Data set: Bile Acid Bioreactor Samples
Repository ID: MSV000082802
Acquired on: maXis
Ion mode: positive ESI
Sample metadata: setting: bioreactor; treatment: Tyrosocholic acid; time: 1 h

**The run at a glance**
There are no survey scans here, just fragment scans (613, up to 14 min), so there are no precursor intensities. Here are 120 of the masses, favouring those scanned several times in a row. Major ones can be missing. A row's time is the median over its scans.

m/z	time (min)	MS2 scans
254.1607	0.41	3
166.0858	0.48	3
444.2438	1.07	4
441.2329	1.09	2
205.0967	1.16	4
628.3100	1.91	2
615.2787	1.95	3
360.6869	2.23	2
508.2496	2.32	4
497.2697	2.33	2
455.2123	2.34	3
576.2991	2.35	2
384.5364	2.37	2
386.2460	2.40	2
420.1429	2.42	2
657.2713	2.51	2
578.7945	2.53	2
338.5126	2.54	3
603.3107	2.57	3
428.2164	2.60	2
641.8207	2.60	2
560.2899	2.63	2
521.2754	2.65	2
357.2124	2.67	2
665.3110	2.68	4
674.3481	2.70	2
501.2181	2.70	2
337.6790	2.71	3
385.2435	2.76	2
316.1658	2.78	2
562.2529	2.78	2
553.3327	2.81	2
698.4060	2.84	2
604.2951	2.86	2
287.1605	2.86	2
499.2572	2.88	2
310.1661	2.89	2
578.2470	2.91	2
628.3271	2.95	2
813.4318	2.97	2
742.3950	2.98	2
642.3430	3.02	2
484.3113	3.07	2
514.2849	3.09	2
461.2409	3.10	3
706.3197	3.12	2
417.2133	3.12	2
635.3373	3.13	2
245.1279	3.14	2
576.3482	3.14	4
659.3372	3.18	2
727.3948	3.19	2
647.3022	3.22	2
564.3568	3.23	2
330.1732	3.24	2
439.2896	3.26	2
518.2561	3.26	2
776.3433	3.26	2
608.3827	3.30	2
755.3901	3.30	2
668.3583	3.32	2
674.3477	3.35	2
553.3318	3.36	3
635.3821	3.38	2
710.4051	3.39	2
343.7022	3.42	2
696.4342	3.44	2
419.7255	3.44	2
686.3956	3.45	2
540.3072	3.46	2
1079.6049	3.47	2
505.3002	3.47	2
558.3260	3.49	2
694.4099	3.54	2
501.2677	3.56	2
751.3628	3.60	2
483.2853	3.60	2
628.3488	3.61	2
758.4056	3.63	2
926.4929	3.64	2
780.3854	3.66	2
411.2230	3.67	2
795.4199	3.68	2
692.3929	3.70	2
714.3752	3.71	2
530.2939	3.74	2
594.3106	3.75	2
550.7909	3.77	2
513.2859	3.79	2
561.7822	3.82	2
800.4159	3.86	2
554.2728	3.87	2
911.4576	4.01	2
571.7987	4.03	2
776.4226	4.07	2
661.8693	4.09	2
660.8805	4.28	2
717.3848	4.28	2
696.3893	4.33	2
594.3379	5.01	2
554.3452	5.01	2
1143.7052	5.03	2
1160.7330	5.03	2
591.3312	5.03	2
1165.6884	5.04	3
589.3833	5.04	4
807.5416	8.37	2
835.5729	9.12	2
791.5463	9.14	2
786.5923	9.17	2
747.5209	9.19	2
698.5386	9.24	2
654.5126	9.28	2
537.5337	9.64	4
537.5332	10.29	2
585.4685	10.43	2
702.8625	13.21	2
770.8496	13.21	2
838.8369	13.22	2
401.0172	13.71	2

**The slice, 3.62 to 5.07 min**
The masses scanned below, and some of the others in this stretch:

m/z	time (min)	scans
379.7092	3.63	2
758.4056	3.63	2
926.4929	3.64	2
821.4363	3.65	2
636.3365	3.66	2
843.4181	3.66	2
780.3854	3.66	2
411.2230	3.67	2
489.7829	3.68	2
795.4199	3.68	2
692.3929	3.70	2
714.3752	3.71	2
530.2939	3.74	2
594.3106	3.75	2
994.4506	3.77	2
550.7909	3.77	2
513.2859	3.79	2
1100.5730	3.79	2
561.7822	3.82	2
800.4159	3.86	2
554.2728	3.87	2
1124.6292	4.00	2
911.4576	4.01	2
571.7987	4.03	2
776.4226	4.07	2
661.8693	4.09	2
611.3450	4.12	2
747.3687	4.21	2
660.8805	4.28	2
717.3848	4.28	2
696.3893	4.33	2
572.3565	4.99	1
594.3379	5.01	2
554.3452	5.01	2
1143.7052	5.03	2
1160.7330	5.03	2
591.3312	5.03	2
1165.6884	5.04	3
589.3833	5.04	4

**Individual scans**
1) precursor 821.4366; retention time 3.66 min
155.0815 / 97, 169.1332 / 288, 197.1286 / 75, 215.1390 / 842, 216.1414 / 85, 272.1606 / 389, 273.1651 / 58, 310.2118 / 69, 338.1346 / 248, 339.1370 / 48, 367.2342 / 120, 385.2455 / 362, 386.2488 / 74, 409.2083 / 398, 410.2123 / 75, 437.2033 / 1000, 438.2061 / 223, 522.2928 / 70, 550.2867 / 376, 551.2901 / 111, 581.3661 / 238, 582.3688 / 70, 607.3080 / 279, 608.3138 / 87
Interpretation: C38H61N8O12+; most likely C38H60N8O12 as [M+H]+. No structure assigned.
Ranked candidates for C38H60N8O12 [M+H]+: CC(C)CC(NC(=O)C(NC(=O)C1CCCN1C(=O)C(CCC(=O)O)NC(=O)C1CCC(=O)N1)C(C)C)C(=O)NCC(=O)N1CCCC1C(=O)NC(C(=O)O)C(C)C (in silico) 0.20 | none of these 0.80
Peaks: 215.1390 C10H19N2O3+ | 197.1286 C10H17N2O2+ | 169.1332 C9H17N2O+ | 155.0815 C7H11N2O2+

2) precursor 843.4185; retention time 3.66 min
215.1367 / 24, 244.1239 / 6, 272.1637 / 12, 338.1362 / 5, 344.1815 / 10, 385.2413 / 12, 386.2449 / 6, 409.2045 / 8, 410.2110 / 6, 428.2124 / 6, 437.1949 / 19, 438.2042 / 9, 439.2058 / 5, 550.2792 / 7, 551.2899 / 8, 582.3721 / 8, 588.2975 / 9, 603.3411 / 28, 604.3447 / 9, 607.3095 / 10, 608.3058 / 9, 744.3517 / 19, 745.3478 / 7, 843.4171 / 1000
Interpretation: Appears at about the same time as scan 1, and together they fit one molecule, C38H60N8O12, as [M+H]+ there and [M+Na]+ here. That would make the ion C38H60N8NaO12+.

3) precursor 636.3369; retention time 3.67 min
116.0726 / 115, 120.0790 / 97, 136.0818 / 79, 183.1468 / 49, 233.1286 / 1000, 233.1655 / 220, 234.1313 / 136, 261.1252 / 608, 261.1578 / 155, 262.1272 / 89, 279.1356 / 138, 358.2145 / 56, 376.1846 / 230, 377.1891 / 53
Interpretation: C34H46N5O7+; most likely C34H45N5O7 as [M+H]+. No structure assigned.
Ranked candidates for C34H45N5O7 [M+H]+: CCC(C)C(NC(=O)C(N)Cc1ccccc1)C(=O)N1CCCC1C(=O)NC(Cc1ccc(O)cc1)C(=O)N1CCCC1C(=O)O (in silico) 0.07 | CC(C)CC(NC(=O)C(N)Cc1ccccc1)C(=O)N1CCCC1C(=O)NC(Cc1ccc(O)cc1)C(=O)N1CCCC1C(=O)O (in silico) 0.05 | none of these 0.88
Peaks: 233.1655 C14H21N2O+ | 233.1286 C13H17N2O2+ | 120.0790 C8H10N+

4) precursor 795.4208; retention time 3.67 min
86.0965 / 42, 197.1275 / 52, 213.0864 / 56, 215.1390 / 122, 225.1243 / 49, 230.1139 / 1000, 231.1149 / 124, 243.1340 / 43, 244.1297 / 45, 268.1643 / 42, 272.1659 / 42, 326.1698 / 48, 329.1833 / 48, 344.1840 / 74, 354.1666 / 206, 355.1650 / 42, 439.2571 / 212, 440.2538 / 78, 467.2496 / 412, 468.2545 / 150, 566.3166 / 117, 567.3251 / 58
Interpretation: C36H59N8O12+; most likely C36H58N8O12 as [M+H]+. No structure assigned.
Ranked candidates for C36H58N8O12 [M+H]+: CCC(C)C(NC(=O)C(CCC(=O)O)NC(=O)C(CC(C)C)NC(=O)C1CCC(=O)N1)C(=O)NC(C(=O)N1CCCC1C(=O)NC(CC(N)=O)C(=O)O)C(C)C (in silico) 0.08 | CCC(C)C(NC(=O)C1CCC(=O)N1)C(=O)NC(CCC(=O)O)C(=O)NC(C(=O)NC(C(=O)N1CCCC1C(=O)NC(CC(N)=O)C(=O)O)C(C)C)C(C)CC (in silico) 0.03 | none of these 0.89
Peaks: 225.1243 C11H17N2O3+ | 215.1390 C10H19N2O3+ | 86.0965 C5H12N+

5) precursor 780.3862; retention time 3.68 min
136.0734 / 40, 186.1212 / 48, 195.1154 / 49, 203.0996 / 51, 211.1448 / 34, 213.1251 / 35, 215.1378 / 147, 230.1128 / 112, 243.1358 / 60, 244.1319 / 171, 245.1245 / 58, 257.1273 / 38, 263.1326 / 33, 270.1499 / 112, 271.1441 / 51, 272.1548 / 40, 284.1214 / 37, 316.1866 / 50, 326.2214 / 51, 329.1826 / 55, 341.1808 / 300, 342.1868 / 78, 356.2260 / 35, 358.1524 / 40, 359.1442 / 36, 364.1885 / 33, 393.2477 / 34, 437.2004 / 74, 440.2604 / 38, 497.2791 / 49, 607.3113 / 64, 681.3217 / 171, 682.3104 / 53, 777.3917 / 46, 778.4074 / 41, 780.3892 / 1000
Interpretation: C37H55N7NaO10+; most likely C37H55N7O10 as [M+Na]+. No structure assigned. This ion alone may not settle the call.
Peaks: 780.3892 precursor | 186.1212 C6H17N3NaO2+

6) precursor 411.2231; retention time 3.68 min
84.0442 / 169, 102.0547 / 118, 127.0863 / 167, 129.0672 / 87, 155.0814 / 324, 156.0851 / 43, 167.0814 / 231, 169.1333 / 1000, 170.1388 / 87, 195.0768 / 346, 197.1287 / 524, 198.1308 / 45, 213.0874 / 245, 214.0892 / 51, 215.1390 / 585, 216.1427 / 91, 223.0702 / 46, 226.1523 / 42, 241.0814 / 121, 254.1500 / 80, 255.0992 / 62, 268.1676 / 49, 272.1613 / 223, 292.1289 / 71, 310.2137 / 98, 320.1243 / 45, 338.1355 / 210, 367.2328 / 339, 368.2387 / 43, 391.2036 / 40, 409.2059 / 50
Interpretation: Mass differences fit CO2 to 367.2328. Fragments with one fitting formula: 102.0547 C4H8NO2+.

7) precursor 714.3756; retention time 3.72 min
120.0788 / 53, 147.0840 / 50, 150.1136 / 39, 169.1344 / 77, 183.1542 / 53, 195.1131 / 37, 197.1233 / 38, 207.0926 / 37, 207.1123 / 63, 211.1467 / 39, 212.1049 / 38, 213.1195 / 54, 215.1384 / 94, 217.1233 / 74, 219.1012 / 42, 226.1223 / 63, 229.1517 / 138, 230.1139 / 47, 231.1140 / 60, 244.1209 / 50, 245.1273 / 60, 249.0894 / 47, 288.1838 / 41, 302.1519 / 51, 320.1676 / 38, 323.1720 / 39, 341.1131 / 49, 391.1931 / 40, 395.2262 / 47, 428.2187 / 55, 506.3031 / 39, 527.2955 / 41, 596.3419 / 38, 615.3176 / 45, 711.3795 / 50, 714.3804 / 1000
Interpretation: Level 4: C40H46F3N7O2 | [M+H]+.
Peaks: 714.3804 precursor | 215.1384 C8H18F3N2O+ | 195.1131 C10H15N2O2+ | 183.1542 C12H20F+ | 169.1344 C9H17N2O+ | 120.0788 C8H10N+

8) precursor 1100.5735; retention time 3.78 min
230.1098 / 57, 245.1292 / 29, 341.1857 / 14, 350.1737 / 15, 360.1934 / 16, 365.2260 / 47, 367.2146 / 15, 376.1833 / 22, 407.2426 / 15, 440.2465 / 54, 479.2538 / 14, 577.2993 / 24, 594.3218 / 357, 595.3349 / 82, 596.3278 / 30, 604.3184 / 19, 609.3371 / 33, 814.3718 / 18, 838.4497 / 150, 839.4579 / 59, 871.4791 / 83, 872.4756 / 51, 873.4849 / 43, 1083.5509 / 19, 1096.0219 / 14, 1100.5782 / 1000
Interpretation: C55H78N11O13+; most likely C55H77N11O13 as [M+H]+. No structure assigned.
Ranked candidates for C55H77N11O13 [M+H]+: CCC(C)C(NC(=O)C1CCCN1C(=O)CNC(=O)C1CCCN1C(=O)C(Cc1ccccc1)NC(=O)C1CCCN1C(=O)C(Cc1ccc(O)cc1)NC(=O)C(N)C(C)C)C(=O)N1CCCC1C(=O)NC(CC(N)=O)C(=O)O 0.49 | none of these 0.51
Peaks: 1100.5782 precursor | 1083.5509 C55H75N10O13+

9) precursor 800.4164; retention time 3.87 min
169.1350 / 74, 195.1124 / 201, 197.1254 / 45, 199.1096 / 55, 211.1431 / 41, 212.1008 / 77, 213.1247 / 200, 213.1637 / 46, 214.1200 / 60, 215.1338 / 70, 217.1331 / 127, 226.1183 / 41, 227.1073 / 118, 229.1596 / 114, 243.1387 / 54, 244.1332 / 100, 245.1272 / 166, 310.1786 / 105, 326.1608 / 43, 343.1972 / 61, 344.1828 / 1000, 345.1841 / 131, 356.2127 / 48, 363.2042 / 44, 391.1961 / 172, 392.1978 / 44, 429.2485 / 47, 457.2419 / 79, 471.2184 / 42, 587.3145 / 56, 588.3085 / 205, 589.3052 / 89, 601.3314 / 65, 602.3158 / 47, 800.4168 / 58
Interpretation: C39H58N7O11+; most likely C39H57N7O11 as [M+H]+. No structure assigned.
Peaks: 800.4168 precursor | 245.1272 C14H17N2O2+ | 229.1596 C16H21O+ | 226.1183 C10H16N3O3+ | 217.1331 C13H17N2O+ | 213.1637 C16H21+ | 211.1431 C11H19N2O2+ | 197.1254 C5H17N4O4+ | 195.1124 C10H15N2O2+ | 169.1350 C9H17N2O+

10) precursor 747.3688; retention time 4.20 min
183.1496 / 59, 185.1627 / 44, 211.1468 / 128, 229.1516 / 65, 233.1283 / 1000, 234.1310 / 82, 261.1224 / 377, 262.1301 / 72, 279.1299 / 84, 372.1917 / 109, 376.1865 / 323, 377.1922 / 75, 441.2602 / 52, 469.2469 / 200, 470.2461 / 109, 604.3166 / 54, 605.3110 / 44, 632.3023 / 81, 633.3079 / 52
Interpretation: C39H51N6O9+; most likely C39H50N6O9 as [M+H]+. No structure assigned. Class: Polypeptides.
Peaks: 279.1299 C9H19N4O6+ | 261.1224 C14H17N2O3+ | 233.1283 C13H17N2O2+ | 211.1468 C16H19+ | 183.1496 C10H19N2O+

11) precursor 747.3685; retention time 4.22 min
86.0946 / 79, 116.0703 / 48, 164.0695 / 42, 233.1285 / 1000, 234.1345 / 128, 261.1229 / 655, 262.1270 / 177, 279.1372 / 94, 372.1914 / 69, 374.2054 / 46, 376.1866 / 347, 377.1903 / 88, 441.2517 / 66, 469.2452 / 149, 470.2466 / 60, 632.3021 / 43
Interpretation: C39H51N6O9+; most likely C39H50N6O9 as [M+H]+. No structure assigned.
Peaks: 261.1229 C14H17N2O3+ | 233.1285 C13H17N2O2+ | 164.0695 C9H10NO2+ | 116.0703 C5H10NO2+ | 86.0946 C5H12N+

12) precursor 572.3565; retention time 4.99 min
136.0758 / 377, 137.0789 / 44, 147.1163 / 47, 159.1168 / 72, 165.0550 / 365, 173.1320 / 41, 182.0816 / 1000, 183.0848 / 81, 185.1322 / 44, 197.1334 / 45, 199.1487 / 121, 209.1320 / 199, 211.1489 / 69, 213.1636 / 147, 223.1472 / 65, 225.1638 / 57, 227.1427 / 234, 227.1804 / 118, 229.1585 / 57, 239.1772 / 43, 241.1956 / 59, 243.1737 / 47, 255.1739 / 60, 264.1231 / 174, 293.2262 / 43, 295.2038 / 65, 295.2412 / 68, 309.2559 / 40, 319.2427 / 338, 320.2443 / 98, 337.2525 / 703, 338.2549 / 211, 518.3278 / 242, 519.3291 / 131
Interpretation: [M+H]+, C33H49NO7, C(Cc1ccc(O)cc1)(NC(=O)CCC(C)C1CCC2C3C(O)CC4CC(O)CCC4(C)C3CC(O)C12C)C(=O)O, Tyr-CA [level 2].
Peaks: 519.3291 C30H47O7+ | 518.3278 C33H44NO4+ | 337.2525 C24H33O+ | 319.2427 C24H31+ | 309.2559 C23H33+ | 295.2412 C22H31+ | 295.2038 C21H27O+ | 293.2262 C22H29+ | 264.1231 C14H18NO4+ | 255.1739 C18H23O+ | 243.1737 C17H23O+ | 241.1956 C18H25+ | 239.1772 C18H23+ | 229.1585 C16H21O+ | 227.1804 C17H23+ | 227.1427 C16H19O+ | 225.1638 C17H21+ | 223.1472 C17H19+ | 213.1636 C16H21+ | 211.1489 C16H19+ | 209.1320 C16H17+ | 199.1487 C15H19+ | 185.1322 C14H17+ | 182.0816 C9H12NO3+ | 165.0550 C9H9O3+ | 159.1168 C12H15+ | 147.1163 C11H15+ | 136.0758 C8H10NO+ tyrosine immonium

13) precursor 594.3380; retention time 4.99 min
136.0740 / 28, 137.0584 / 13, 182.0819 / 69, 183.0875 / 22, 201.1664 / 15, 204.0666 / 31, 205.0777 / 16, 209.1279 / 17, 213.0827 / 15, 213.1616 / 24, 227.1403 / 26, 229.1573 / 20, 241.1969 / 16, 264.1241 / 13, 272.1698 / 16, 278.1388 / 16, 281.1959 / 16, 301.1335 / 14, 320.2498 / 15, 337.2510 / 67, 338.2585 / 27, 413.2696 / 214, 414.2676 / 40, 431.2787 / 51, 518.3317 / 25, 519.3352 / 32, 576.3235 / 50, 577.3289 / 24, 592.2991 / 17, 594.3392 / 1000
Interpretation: Comes out with scan 12, and together they fit one molecule, C33H49NO7, as [M+H]+ there and [M+Na]+ here. Level 3: C33H49NO7 | [M+Na]+ | Tyr-CA or isomer | CC(CCC(=O)NC(Cc1ccc(O)cc1)C(=O)O)C1CCC2C3C(O)CC4CC(O)CCC4(C)C3CC(O)C12C.
Peaks: 594.3392 precursor | 519.3352 C30H47O7+ | 518.3317 C33H44NO4+ | 414.2676 C25H36NO4+ | 204.0666 C11H10NO3+ | 182.0819 C9H12NO3+

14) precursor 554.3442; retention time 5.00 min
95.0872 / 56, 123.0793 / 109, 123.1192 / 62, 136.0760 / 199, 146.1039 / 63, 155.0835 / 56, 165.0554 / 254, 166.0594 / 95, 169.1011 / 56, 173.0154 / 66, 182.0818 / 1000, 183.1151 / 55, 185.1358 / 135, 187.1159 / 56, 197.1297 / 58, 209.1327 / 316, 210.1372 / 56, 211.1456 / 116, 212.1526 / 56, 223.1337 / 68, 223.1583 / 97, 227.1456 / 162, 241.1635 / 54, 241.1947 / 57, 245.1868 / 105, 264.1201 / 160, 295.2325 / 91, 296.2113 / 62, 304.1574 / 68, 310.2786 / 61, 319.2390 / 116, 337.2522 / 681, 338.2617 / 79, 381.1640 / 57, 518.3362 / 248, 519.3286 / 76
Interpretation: Appears at about the same time as scan 12, and together they fit one molecule, C33H49NO7, as [M+H]+ there and [M+H-H2O]+ here. The ion is then C33H48NO6+.
Peaks: 337.2522 C24H33O+ | 319.2390 C24H31+ | 304.1574 C17H22NO4+ | 264.1201 C14H18NO4+ | 241.1947 C18H25+ | 227.1456 C16H19O+ | 223.1337 C13H19O3+ | 211.1456 C16H19+ | 209.1327 C16H17+ | 183.1151 C14H15+ | 182.0818 C9H12NO3+ | 169.1011 C13H13+ | 165.0554 C9H9O3+ | 136.0760 C8H10NO+ | 123.0793 C8H11O+ | 95.0872 C7H11+

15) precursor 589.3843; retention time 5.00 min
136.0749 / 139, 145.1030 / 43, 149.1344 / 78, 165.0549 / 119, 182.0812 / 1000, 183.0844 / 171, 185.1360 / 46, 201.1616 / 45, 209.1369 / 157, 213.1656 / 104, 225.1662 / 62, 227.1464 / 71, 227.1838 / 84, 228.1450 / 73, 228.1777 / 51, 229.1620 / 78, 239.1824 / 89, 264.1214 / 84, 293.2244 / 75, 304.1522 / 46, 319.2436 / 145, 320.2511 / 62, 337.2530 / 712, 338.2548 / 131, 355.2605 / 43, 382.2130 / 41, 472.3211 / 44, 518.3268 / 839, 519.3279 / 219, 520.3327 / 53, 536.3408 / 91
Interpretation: Comes out with scan 12, and the two masses fit one molecule, C33H49NO7, as [M+H]+ there and [M+NH4]+ here. Tyr-CA, CC(CCC(=O)NC(Cc1ccc(O)cc1)C(=O)O)C1CCC2C3C(O)CC4CC(O)CCC4(C)C3CC(O)C12C or a close isomer (C33H49NO7, [M+NH4]+). Class: Steroids and steroid derivatives.
Ranked candidates for C33H49NO7 [M+NH4]+: Tyr-CA, CC(CCC(=O)NC(Cc1ccc(O)cc1)C(=O)O)C1CCC2C3C(O)CC4CC(O)CCC4(C)C3CC(O)C12C 0.24 | none of these 0.76
Peaks: 536.3408 C33H46NO5+ | 518.3268 C33H44NO4+ | 337.2530 C24H33O+ | 319.2436 C24H31+ | 304.1522 C17H22NO4+ | 264.1214 C14H18NO4+ | 225.1662 C17H21+ | 213.1656 C16H21+ | 209.1369 C9H21O5+ | 182.0812 C9H12NO3+ | 165.0549 C9H9O3+ | 136.0749 C8H10NO+

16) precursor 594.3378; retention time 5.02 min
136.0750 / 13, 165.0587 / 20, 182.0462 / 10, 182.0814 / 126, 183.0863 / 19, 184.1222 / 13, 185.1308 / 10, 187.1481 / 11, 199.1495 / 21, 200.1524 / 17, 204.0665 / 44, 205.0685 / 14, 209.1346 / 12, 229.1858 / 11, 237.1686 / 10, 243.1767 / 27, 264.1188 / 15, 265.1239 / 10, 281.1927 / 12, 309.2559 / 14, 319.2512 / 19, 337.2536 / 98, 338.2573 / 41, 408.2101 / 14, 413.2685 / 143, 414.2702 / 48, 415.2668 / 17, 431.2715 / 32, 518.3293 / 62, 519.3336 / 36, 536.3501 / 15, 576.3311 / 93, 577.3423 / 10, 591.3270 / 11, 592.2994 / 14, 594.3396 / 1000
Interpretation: Appears at about the same time as scan 12, and the two masses fit one molecule, C33H49NO7, as [M+H]+ there and [M+Na]+ here. Level 3: C33H49NO7 | [M+Na]+ | Tyr-CA or isomer | c1cc(CC(NC(=O)CCC(C)C2CCC3C4C(O)CC5CC(O)CCC5(C)C4CC(O)C23C)C(=O)O)ccc1O.
Peaks: 594.3396 precursor | 576.3311 C33H47NNaO6+ | 209.1346 C16H17+ | 204.0665 C11H10NO3+ | 182.0814 C9H12NO3+

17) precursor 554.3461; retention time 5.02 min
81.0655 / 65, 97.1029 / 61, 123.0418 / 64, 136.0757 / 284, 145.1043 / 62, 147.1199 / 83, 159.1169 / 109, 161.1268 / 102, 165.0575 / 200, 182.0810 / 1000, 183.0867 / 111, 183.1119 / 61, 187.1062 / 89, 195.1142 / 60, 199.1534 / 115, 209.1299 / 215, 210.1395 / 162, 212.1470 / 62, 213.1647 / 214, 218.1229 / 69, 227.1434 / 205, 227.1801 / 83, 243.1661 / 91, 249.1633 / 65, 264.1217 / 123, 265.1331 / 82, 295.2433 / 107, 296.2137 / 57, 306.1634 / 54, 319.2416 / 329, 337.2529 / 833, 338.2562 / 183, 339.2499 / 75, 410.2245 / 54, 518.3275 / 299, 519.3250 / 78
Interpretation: Appears at about the same time as scan 12, and the two masses fit one molecule, C33H49NO7, as [M+H]+ there and [M+H-H2O]+ here. So this ion is probably C33H48NO6+.
Peaks: 518.3275 C33H44NO4+ | 339.2499 C20H35O4+ | 337.2529 C24H33O+ | 319.2416 C24H31+ | 295.2433 C22H31+ | 264.1217 C14H18NO4+ | 249.1633 C19H21+ | 227.1801 C17H23+ | 227.1434 C16H19O+ | 213.1647 C16H21+ | 209.1299 C16H17+ | 182.0810 C9H12NO3+ | 159.1169 C12H15+ | 136.0757 C8H10NO+ | 97.1029 C7H13+

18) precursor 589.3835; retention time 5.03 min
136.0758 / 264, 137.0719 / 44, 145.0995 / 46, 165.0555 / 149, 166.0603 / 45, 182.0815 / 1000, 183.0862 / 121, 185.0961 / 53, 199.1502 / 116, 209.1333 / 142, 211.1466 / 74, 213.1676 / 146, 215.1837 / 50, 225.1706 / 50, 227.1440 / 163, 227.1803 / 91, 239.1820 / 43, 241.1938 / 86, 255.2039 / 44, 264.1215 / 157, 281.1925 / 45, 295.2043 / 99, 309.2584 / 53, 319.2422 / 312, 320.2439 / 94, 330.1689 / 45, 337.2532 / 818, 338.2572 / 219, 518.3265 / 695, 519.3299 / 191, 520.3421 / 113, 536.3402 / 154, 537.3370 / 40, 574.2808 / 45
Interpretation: Comes out with scan 12, and together they fit one molecule, C33H49NO7, as [M+H]+ there and [M+NH4]+ here. Tyr-CA, CC(CCC(=O)NC(Cc1ccc(O)cc1)C(=O)O)C1CCC2C3C(O)CC4CC(O)CCC4(C)C3CC(O)C12C or a close isomer (C33H49NO7, [M+NH4]+). Class: Steroids and steroid derivatives.
Ranked candidates for C33H49NO7 [M+NH4]+: Tyr-CA, CC(CCC(=O)NC(Cc1ccc(O)cc1)C(=O)O)C1CCC2C3C(O)CC4CC(O)CCC4(C)C3CC(O)C12C 0.24 | none of these 0.76
Peaks: 537.3370 C32H45N2O5+ | 536.3402 C33H46NO5+ | 518.3265 C33H44NO4+ | 337.2532 C24H33O+ | 330.1689 C19H24NO4+ | 319.2422 C24H31+ | 309.2584 C23H33+ | 264.1215 C14H18NO4+ | 255.2039 C14H27N2O2+ | 241.1938 C18H25+ | 239.1820 C18H23+ | 227.1803 C17H23+ | 227.1440 C16H19O+ | 211.1466 C16H19+ | 209.1333 C16H17+ | 199.1502 C15H19+ | 185.0961 C13H13O+ | 182.0815 C9H12NO3+ | 165.0555 C9H9O3+ | 145.0995 C11H13+ | 137.0719 C7H9N2O+ | 136.0758 C8H10NO+

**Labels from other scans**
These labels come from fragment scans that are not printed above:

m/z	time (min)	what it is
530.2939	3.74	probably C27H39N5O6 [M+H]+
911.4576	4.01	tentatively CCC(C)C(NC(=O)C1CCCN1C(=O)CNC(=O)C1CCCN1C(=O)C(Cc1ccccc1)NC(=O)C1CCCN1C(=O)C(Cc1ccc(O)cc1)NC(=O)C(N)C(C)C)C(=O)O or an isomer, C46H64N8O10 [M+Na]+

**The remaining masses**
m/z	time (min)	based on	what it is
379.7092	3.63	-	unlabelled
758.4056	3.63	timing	probably [M+H]+ of the molecule that gives 780.3854 (C37H55N7O10)
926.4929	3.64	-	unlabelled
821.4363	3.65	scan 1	probably C38H60N8O12 [M+H]+
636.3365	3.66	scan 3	probably C34H45N5O7 [M+H]+
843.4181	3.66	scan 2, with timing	probably [M+Na]+ of the molecule that gives 821.4363 (C38H60N8O12)
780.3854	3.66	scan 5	probably C37H55N7O10 [M+Na]+
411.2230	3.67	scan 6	unlabelled
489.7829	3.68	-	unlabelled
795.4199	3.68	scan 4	probably C36H58N8O12 [M+H]+
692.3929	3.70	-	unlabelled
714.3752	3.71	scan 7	probably C40H46F3N7O2 [M+H]+
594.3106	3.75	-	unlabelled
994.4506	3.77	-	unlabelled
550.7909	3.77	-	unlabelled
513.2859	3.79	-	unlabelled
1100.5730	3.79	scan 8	probably C55H77N11O13 [M+H]+
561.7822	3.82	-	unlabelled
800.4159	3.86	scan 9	probably C39H57N7O11 [M+H]+
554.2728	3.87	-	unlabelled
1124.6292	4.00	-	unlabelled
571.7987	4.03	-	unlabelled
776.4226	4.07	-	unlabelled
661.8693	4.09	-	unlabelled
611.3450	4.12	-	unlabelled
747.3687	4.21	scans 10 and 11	probably C39H50N6O9 [M+H]+
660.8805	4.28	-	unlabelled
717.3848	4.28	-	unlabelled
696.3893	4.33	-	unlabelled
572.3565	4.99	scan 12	putatively Tyr-CA, C33H49NO7 [M+H]+
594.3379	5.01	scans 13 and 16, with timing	probably [M+Na]+ of the molecule that gives 572.3565 (putatively Tyr-CA)
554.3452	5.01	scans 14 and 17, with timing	probably [M+H-H2O]+ of the molecule that gives 572.3565 (putatively Tyr-CA)
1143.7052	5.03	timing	probably [2M+H]+ of the molecule that gives 572.3565 (putatively Tyr-CA)
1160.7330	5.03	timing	probably [2M+NH4]+ of the molecule that gives 572.3565 (putatively Tyr-CA)
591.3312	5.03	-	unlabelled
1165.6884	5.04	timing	probably [2M+Na]+ of the molecule that gives 572.3565 (putatively Tyr-CA)
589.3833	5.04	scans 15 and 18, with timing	probably [M+NH4]+ of the molecule that gives 572.3565 (putatively Tyr-CA)

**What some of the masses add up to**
- At 3.65 min, 2 masses probably come from one molecule, C38H60N8O12: 821.4363 [M+H]+ and 843.4181 [M+Na]+.
- At 3.66 min, 2 masses probably come from one molecule, C37H55N7O10: 780.3854 [M+Na]+ and 758.4056 [M+H]+.
- At 4.99 min, 7 masses probably come from one molecule, putatively Tyr-CA (C33H49NO7): 572.3565 [M+H]+, 594.3379 [M+Na]+, 589.3833 [M+NH4]+, 554.3452 [M+H-H2O]+, 1143.7052 [2M+H]+, 1165.6884 [2M+Na]+ and 1160.7330 [2M+NH4]+.